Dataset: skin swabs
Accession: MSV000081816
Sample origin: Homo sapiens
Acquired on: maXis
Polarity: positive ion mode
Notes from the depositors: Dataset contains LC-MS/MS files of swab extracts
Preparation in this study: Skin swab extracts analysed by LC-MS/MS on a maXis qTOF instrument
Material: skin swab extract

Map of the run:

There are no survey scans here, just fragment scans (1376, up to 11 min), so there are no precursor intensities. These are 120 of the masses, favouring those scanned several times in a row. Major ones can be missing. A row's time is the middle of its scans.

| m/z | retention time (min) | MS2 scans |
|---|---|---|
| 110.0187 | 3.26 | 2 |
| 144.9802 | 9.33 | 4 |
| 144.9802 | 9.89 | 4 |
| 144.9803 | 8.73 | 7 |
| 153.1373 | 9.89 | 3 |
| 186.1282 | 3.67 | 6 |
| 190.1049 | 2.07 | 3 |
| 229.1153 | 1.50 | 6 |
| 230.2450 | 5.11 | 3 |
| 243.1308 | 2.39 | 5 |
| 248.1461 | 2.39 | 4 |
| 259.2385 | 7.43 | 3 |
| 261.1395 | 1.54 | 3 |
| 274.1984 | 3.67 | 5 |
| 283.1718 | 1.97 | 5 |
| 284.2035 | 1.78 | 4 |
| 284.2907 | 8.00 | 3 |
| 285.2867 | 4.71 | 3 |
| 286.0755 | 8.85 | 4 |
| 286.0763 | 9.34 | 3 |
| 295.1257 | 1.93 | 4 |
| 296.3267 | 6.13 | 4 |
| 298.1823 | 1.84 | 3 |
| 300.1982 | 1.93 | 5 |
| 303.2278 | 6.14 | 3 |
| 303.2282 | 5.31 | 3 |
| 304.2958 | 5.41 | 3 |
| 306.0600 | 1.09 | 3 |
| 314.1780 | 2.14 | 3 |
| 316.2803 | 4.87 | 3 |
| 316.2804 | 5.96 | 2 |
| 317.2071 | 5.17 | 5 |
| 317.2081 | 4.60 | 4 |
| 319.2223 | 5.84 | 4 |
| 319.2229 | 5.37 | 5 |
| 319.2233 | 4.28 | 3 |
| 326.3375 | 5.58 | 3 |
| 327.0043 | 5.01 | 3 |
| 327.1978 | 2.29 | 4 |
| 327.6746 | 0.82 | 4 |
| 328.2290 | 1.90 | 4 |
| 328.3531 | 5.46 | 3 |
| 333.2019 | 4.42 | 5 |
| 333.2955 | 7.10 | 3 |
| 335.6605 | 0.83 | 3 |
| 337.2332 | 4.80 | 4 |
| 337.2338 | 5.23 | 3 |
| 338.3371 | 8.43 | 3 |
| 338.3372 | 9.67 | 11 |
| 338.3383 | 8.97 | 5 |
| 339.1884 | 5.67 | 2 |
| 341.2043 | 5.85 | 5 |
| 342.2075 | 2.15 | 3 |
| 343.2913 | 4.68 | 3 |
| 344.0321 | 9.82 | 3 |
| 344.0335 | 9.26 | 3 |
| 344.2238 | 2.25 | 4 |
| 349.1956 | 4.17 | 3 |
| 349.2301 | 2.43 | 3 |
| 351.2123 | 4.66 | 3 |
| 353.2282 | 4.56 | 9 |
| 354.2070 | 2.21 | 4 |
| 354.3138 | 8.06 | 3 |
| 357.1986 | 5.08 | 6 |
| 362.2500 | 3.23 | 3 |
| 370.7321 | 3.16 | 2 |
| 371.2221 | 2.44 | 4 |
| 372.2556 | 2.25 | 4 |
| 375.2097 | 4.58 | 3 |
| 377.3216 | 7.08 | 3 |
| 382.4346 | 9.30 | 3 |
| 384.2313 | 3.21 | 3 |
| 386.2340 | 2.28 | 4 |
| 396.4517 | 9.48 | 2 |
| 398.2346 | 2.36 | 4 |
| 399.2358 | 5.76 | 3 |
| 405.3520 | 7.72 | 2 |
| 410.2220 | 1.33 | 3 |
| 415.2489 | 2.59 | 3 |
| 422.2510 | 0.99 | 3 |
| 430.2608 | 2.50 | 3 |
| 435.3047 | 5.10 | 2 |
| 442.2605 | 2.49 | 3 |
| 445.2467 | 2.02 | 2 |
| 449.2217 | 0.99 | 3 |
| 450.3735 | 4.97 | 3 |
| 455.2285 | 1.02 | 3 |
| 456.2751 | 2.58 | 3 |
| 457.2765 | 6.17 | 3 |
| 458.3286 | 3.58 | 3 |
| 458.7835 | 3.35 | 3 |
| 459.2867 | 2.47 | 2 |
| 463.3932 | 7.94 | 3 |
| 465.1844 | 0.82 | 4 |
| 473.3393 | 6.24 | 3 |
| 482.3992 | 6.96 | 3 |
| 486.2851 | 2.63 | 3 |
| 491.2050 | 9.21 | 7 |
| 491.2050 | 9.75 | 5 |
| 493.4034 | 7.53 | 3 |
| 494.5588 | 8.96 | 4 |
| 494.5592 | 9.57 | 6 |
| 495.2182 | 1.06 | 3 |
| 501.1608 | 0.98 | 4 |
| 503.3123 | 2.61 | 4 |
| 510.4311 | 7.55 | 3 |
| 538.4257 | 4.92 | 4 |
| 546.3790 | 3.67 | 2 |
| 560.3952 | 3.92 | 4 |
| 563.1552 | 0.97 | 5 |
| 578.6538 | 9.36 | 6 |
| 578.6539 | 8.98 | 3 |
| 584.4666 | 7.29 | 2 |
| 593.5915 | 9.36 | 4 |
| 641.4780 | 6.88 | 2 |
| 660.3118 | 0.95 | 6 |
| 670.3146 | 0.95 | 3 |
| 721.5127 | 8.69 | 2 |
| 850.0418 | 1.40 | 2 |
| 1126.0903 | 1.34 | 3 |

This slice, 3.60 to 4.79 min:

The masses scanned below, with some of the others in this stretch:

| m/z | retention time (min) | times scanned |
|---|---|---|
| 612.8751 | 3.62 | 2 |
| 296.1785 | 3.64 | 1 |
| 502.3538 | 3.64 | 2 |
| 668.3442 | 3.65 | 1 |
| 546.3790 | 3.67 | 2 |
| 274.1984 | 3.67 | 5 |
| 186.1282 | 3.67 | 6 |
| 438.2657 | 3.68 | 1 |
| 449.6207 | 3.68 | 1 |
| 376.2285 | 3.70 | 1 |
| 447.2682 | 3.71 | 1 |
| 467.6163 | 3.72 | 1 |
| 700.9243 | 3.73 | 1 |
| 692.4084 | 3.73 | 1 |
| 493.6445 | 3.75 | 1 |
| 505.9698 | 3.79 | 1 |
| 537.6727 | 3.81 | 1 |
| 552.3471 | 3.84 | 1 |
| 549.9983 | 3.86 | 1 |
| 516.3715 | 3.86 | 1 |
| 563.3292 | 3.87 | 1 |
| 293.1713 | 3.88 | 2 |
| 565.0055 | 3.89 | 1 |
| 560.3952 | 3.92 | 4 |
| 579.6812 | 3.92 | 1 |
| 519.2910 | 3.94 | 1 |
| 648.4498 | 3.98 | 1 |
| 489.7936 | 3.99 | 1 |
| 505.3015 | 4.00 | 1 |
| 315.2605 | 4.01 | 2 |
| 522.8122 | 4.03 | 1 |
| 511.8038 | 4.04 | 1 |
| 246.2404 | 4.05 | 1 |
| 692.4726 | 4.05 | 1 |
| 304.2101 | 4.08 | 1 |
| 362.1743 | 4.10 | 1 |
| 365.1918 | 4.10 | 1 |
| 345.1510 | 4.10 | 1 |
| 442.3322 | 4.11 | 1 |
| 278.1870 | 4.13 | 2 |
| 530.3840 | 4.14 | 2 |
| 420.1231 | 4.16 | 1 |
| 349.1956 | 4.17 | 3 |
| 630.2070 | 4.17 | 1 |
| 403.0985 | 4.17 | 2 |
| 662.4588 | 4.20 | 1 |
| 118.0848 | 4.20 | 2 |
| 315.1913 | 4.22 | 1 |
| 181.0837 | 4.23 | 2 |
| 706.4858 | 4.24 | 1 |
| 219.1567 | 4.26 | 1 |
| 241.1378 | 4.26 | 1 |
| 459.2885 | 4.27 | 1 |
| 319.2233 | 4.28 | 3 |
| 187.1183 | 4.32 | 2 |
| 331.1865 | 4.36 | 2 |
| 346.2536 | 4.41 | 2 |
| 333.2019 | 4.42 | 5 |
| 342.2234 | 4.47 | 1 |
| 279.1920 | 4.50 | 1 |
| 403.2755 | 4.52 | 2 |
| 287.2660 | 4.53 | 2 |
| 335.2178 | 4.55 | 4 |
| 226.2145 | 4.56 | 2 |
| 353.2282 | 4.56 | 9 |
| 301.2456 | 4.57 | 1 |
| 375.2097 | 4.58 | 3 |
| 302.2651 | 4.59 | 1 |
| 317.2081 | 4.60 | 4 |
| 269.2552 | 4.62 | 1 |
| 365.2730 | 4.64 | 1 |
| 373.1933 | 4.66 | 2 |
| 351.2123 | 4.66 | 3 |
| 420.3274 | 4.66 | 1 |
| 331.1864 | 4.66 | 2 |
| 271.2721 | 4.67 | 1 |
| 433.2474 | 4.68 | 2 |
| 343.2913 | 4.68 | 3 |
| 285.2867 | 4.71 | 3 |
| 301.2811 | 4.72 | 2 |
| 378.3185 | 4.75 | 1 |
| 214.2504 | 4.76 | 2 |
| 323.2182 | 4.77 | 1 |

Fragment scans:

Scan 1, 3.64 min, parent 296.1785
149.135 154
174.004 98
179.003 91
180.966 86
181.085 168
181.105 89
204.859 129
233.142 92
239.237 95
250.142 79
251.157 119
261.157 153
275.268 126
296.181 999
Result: Mass differences fit CH3NO to 251.157. No formula scored well. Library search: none.

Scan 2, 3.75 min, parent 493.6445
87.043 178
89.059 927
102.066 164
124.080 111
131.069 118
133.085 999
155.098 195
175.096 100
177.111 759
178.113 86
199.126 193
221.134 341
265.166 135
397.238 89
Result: Fragments with one fitting formula: 89.059 C4H9O2+, 87.043 C4H7O2+. No formula scored well. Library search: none.

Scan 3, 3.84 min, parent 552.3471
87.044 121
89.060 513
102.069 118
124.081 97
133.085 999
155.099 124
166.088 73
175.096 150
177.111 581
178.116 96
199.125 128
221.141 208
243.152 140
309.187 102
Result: Fragments with one fitting formula: 89.060 C4H9O2+, 87.044 C4H7O2+. No formula scored well. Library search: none.

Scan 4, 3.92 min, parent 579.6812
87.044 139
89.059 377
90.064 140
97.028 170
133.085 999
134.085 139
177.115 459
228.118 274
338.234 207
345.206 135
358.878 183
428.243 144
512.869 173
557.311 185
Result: Fragments with one fitting formula: 89.059 C4H9O2+, 87.044 C4H7O2+. No formula scored well. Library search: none.

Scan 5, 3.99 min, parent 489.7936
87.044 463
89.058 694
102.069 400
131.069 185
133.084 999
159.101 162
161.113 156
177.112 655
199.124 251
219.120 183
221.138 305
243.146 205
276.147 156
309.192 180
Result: Fragments with one fitting formula: 89.058 C4H9O2+, 87.044 C4H7O2+. No formula scored well. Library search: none.

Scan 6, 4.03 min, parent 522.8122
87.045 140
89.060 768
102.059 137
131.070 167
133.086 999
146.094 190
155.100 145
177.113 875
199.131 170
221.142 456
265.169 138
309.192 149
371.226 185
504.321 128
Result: Fragments with one fitting formula: 89.060 C4H9O2+, 87.045 C4H7O2+. No formula scored well. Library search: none.

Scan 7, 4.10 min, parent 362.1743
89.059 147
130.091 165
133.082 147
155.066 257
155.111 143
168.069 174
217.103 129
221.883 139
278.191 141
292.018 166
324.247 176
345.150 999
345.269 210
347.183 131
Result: Mass differences fit NH3 to 345.150. Fragments with one fitting formula: 89.059 C4H9O2+. No formula scored well. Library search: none.

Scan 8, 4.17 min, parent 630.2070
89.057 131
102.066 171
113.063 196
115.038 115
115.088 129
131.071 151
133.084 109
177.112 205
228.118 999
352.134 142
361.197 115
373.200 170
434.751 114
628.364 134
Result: Fragments with one fitting formula: 115.088 C5H11N2O+. No formula scored well. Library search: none.

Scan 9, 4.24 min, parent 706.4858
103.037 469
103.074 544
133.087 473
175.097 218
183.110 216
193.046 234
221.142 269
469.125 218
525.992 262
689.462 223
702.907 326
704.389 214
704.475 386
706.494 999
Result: Mass differences fit NH3 to 689.462. Fragments with one fitting formula: 103.037 C4H7O3+. No formula scored well. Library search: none.

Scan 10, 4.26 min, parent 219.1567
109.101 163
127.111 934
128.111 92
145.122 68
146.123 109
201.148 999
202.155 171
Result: A weak lead: MG 8:0, C11H22O4, [M+H]+.
Peak formulas, by exact mass: 201.148 C11H21O3+ | 145.122 C8H17O2+ | 127.111 C8H15O+ | 109.101 C8H13+

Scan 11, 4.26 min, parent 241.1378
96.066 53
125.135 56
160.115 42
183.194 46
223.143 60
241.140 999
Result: Appears at about the same time as scan 10, and together they fit one molecule, C11H22O4, as [M+H]+ there and [M+Na]+ here. The ion is then C11H22NaO4+.

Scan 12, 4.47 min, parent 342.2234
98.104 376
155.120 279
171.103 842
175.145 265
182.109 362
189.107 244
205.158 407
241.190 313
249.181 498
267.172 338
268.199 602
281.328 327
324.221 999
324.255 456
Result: Best ion formula, uncertain: C18H32NO5+. This scan alone may not settle the call. Much of the strong signal is not assigned to this ion.

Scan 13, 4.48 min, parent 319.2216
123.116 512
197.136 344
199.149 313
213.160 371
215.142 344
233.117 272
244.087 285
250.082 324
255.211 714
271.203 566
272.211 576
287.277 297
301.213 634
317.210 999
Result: Best ion formula, uncertain: C20H29O3+. The selected precursor is its M+2 isotope peak.

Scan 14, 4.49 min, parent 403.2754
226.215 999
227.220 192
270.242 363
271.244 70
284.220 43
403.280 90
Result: Likely formula C20H38N2O6 ([M+H]+, ion C20H39N2O6+). This scan alone may not settle the call.
Peak formulas, by exact mass: 403.280 precursor | 284.220 C16H30NO3+ | 270.242 C16H32NO2+ | 226.215 C14H28NO+
Candidates for C20H38N2O6 [M+H]+, with the chance of each: 0.21 CCCCCCCCCCCC(=O)N(CCO)CCN(CC(=O)O)CC(=O)O | 0.05 CCCCCCCCCCCC(=O)NCCN(CCOCC(=O)O)CC(=O)O | 0.74 other

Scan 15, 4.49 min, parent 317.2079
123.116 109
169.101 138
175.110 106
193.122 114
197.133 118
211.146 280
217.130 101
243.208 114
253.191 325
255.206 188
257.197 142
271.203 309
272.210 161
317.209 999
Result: Best ion formula, uncertain: C20H29O3+. This scan alone may not settle the call.

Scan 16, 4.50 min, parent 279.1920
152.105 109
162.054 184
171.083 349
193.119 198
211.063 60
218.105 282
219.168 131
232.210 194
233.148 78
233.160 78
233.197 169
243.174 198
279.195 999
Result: Best ion formula, uncertain: C17H27O3+. This scan alone may not settle the call.

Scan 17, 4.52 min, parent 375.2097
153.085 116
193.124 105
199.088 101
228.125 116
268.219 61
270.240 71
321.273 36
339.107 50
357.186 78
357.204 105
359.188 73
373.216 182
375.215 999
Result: Composition C20H32NaO5+; not identified further. Another ion of the same compound would help confirm this.

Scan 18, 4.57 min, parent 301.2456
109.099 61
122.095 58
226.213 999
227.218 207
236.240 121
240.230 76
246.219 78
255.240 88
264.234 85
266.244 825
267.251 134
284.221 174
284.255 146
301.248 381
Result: Best ion formula, uncertain: C16H33N2O3+. This scan alone may not settle the call. Much of the strong signal is not assigned to this ion.

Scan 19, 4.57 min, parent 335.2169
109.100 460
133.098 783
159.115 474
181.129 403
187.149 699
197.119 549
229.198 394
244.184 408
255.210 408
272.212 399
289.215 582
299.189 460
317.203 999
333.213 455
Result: Ranked ion formulas (unconfirmed): C15H31N2O6+ 0.56. If right, neutral C15H30N2O6, [M+H]+. Under C15H31N2O6+: fragment formulas: 317.203 C15H29N2O5+, 289.215 C14H29N2O4+, 187.149 C14H19+, 159.115 C12H15+, 133.098 C5H13N2O2+, 109.100 C8H13+. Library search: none.

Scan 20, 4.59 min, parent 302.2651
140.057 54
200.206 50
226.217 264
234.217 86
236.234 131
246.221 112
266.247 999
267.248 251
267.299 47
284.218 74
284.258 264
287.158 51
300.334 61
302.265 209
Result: Best ion formula, uncertain: C17H36NO3+. This scan alone may not settle the call.
Peak formulas, by exact mass: 302.265 precursor | 284.258 C17H34NO2+ | 266.247 C17H32NO+ | 236.234 C16H30N+ | 226.217 C14H28NO+

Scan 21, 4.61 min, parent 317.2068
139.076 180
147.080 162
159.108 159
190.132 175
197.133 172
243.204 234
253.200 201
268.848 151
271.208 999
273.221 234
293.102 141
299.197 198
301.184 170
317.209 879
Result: Composition C20H29O3+; not identified further. This scan alone may not settle the call.

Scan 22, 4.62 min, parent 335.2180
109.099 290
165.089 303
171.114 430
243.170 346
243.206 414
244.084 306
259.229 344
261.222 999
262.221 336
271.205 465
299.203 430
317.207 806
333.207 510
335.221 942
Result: Composition C20H31O4+; not identified further. This scan alone may not settle the call. Much of the strong signal is not assigned to this ion.

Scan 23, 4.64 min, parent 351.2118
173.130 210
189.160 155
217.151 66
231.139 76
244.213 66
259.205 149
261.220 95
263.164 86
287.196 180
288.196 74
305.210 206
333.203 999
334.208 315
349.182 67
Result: Likely formula C20H30O5 ([M+H]+, ion C20H31O5+). This scan alone may not settle the call.
Peak formulas, by exact mass: 333.203 C20H29O4+ | 305.210 C19H29O3+ | 263.164 C16H23O3+ | 261.220 C18H29O+ | 259.205 C18H27O+ | 231.139 C15H19O2+ | 173.130 C13H17+

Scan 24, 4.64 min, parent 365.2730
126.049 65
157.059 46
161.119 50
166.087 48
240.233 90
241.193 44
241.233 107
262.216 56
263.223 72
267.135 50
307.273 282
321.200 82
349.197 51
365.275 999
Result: Lauramidopropyl betaine, CCCCCCCCCCCC(=O)NCCC[N+](C)(C)CC(=O)[O-] or a close isomer (C19H38N2O3, [M+Na]+). This scan alone may not settle the call.
Peak formulas, by exact mass: 365.275 precursor | 240.233 C15H30NO+ | 166.087 C9H12NO2+

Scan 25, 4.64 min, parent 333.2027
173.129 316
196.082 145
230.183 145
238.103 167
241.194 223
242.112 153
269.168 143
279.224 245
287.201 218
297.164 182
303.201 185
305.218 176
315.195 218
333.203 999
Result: Best ion formula, uncertain: C20H29O4+. This scan alone may not settle the call. Much of the strong signal is not assigned to this ion.

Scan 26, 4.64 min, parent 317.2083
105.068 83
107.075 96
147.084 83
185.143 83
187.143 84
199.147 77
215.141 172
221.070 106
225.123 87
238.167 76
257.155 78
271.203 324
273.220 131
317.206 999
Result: Mass differences fit CO2 to 273.220, CH2O2 to 271.203. No formula scored well. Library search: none.

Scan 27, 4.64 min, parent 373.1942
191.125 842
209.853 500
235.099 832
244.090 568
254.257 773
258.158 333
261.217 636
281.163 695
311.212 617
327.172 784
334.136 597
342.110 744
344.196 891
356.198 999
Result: Comes out with scan 23, and together they fit one molecule, C20H30O5, as [M+H]+ there and [M+Na]+ here. So this ion is probably C20H30NaO5+.

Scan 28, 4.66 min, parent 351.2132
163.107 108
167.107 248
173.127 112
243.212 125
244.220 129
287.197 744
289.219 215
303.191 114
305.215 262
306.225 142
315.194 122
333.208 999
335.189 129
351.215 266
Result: Composition C20H31O5+; not identified further. This scan alone may not settle the call.
Peak formulas, by exact mass: 351.215 precursor | 333.208 C20H29O4+ | 315.194 C20H27O3+ | 289.219 C19H29O2+ | 243.212 C18H27+ | 167.107 C10H15O2+

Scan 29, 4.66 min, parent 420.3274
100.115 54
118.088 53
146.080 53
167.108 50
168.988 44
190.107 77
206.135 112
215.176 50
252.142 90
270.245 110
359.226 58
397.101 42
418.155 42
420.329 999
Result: Fragments with one fitting formula: 146.080 C6H12NO3+, 118.088 C5H12NO2+. No formula scored well. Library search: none.

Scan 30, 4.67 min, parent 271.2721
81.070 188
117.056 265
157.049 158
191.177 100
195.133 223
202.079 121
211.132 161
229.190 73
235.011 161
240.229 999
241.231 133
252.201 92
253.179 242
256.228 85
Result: Best ion formula, uncertain: C16H35N2O+. This scan alone may not settle the call.

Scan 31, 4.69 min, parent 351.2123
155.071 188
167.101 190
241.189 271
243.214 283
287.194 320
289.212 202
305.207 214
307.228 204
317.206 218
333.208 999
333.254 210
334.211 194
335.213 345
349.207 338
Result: Best ion formula, uncertain: C20H31O5+. This scan alone may not settle the call. Much of the strong signal is not assigned to this ion.

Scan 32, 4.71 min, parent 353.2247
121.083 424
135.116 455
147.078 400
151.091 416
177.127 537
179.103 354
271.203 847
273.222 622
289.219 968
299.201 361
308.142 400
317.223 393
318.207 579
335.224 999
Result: Best ion formula, uncertain: C20H31O5+. The selected precursor is its M+2 isotope peak.

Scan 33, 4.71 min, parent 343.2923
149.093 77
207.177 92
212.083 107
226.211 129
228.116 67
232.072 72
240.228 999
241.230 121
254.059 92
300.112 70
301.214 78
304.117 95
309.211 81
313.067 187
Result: Elutes with scan 24, and together they fit one molecule, C19H38N2O3, as [M+Na]+ there and [M+H]+ here. So this ion is probably C19H39N2O3+.

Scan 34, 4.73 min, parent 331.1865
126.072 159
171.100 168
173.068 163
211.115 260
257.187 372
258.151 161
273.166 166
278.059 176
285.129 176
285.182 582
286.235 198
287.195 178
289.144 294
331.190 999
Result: Best ion formula, uncertain: C20H27O4+. This scan alone may not settle the call.

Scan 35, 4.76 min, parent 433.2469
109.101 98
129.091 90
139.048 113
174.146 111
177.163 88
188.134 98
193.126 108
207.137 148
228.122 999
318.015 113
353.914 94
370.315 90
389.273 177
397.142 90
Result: Tentatively Dexpanthenol, CC(C)(CO)C(O)C(=O)NCCCO (C9H19NO4, [2M+Na]+). Another ion of the same compound would help confirm this.
Peak formulas, by exact mass: 139.048 C4H8N2NaO2+ | 129.091 C7H13O2+ | 109.101 C8H13+

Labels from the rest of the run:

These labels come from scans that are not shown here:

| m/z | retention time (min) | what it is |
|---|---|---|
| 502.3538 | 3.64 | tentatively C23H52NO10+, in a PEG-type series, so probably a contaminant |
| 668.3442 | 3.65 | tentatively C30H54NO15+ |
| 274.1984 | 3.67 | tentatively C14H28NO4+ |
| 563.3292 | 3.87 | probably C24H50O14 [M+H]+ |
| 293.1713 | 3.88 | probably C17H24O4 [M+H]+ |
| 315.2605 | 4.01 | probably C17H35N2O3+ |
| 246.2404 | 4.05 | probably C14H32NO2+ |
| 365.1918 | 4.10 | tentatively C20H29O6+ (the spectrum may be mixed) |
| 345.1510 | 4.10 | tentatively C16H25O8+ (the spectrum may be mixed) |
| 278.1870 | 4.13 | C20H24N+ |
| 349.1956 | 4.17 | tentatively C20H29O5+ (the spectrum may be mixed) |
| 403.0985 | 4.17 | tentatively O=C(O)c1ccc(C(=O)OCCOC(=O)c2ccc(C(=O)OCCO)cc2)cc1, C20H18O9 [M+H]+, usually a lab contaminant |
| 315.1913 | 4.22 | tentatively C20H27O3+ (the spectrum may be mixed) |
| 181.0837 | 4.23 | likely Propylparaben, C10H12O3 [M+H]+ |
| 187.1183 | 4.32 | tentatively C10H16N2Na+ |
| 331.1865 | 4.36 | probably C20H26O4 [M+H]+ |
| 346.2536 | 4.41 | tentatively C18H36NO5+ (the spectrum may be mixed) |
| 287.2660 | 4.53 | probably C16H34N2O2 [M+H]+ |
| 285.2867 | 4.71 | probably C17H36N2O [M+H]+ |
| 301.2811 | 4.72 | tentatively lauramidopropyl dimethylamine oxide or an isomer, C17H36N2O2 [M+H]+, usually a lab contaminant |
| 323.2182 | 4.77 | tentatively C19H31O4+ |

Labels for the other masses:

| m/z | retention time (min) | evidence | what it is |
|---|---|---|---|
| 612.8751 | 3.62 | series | likely a PEG-type polymer or detergent, in a series with steps of C2H4O |
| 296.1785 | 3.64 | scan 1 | unknown |
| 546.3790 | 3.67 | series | likely a PEG-type polymer or detergent, in a series with steps of C2H4O |
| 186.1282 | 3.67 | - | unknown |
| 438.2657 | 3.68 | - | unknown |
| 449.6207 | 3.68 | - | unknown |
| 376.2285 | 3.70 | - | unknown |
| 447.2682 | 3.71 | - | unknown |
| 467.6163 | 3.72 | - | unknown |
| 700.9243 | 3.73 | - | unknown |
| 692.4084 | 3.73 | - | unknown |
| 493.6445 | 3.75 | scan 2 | unknown |
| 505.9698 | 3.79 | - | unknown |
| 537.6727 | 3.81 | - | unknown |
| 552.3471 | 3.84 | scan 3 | unknown |
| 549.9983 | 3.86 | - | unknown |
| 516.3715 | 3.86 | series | likely a PEG-type polymer or detergent, in a series with steps of C2H4O |
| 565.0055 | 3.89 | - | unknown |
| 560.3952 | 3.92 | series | likely a PEG-type polymer or detergent, in a series with steps of C2H4O |
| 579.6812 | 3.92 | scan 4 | unknown |
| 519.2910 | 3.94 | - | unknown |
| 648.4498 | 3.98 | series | likely a PEG-type polymer or detergent, in a series with steps of C2H4O |
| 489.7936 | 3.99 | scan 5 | unknown |
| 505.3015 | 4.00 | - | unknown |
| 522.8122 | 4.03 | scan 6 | unknown |
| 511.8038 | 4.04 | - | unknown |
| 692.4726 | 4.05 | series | likely a PEG-type polymer or detergent, in a series with steps of C2H4O |
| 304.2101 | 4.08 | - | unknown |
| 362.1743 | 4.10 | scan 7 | unknown |
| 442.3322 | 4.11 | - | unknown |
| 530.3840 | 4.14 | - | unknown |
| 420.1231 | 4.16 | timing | probably [M+NH4]+ of the molecule that gives 403.0985 (C20H18O9), usually a lab contaminant |
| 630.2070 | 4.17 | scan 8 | unknown |
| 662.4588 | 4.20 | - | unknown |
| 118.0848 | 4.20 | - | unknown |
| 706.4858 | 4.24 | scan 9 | unknown |
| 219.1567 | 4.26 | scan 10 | tentatively MG 8:0, C11H22O4 [M+H]+ |
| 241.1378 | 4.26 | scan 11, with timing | probably [M+Na]+ of the molecule that gives 219.1567 (tentatively MG 8:0) |
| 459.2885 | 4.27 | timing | probably [2M+Na]+ of the molecule that gives 219.1567 (tentatively MG 8:0) |
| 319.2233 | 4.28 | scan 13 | perhaps an isotope peak of C20H29O3+ |
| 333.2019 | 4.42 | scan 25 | tentatively C20H29O4+ (the spectrum may be mixed) |
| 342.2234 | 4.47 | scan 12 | tentatively C18H32NO5+ (the spectrum may be mixed) |
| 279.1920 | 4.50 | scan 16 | tentatively C17H27O3+ |
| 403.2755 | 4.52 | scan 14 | probably C20H38N2O6 [M+H]+ |
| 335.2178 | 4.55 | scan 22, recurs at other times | probably C20H31O4+ (the spectrum may be mixed) (perhaps background, or a peak's tail) |
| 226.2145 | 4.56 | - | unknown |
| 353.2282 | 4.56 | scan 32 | perhaps an isotope peak of C20H31O5+ |
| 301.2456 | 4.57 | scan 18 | tentatively C16H33N2O3+ (the spectrum may be mixed) |
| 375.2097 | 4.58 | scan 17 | probably C20H32NaO5+ |
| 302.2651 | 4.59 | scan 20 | tentatively C17H36NO3+ |
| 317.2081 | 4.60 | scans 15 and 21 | tentatively C20H29O3+ |
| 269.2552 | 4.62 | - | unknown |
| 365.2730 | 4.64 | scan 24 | likely Lauramidopropyl betaine or an isomer, C19H38N2O3 [M+Na]+, usually a lab contaminant |
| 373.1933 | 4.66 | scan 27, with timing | probably [M+Na]+ of the molecule that gives 351.2123 (C20H30O5) |
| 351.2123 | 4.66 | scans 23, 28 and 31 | probably C20H30O5 [M+H]+ |
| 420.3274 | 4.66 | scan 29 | unknown |
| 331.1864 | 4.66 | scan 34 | tentatively C20H27O4+ |
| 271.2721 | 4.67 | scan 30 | tentatively C16H35N2O+ |
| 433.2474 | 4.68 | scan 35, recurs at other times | tentatively Dexpanthenol, C9H19NO4 [2M+Na]+ (perhaps background, or a peak's tail) |
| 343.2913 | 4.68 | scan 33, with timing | probably [M+H]+ of the molecule that gives 365.2730 (likely Lauramidopropyl betaine or an isomer), usually a lab contaminant |
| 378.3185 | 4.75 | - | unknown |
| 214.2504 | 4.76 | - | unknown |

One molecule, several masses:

- At 4.17 min, 2 masses probably come from one molecule, tentatively O=C(O)c1ccc(C(=O)OCCOC(=O)c2ccc(C(=O)OCCO)cc2)cc1 (C20H18O9), usually a lab contaminant: 403.0985 [M+H]+ and 420.1231 [M+NH4]+.
- At 4.26 min, 3 masses probably come from one molecule, tentatively MG 8:0 (C11H22O4): 219.1567 [M+H]+, 241.1378 [M+Na]+ and 459.2885 [2M+Na]+.
- At 4.64 min, 2 masses probably come from one molecule, likely Lauramidopropyl betaine or an isomer (C19H38N2O3), usually a lab contaminant: 365.2730 [M+Na]+ and 343.2913 [M+H]+.
- At 4.66 min, 2 masses probably come from one molecule, C20H30O5: 351.2123 [M+H]+ and 373.1933 [M+Na]+.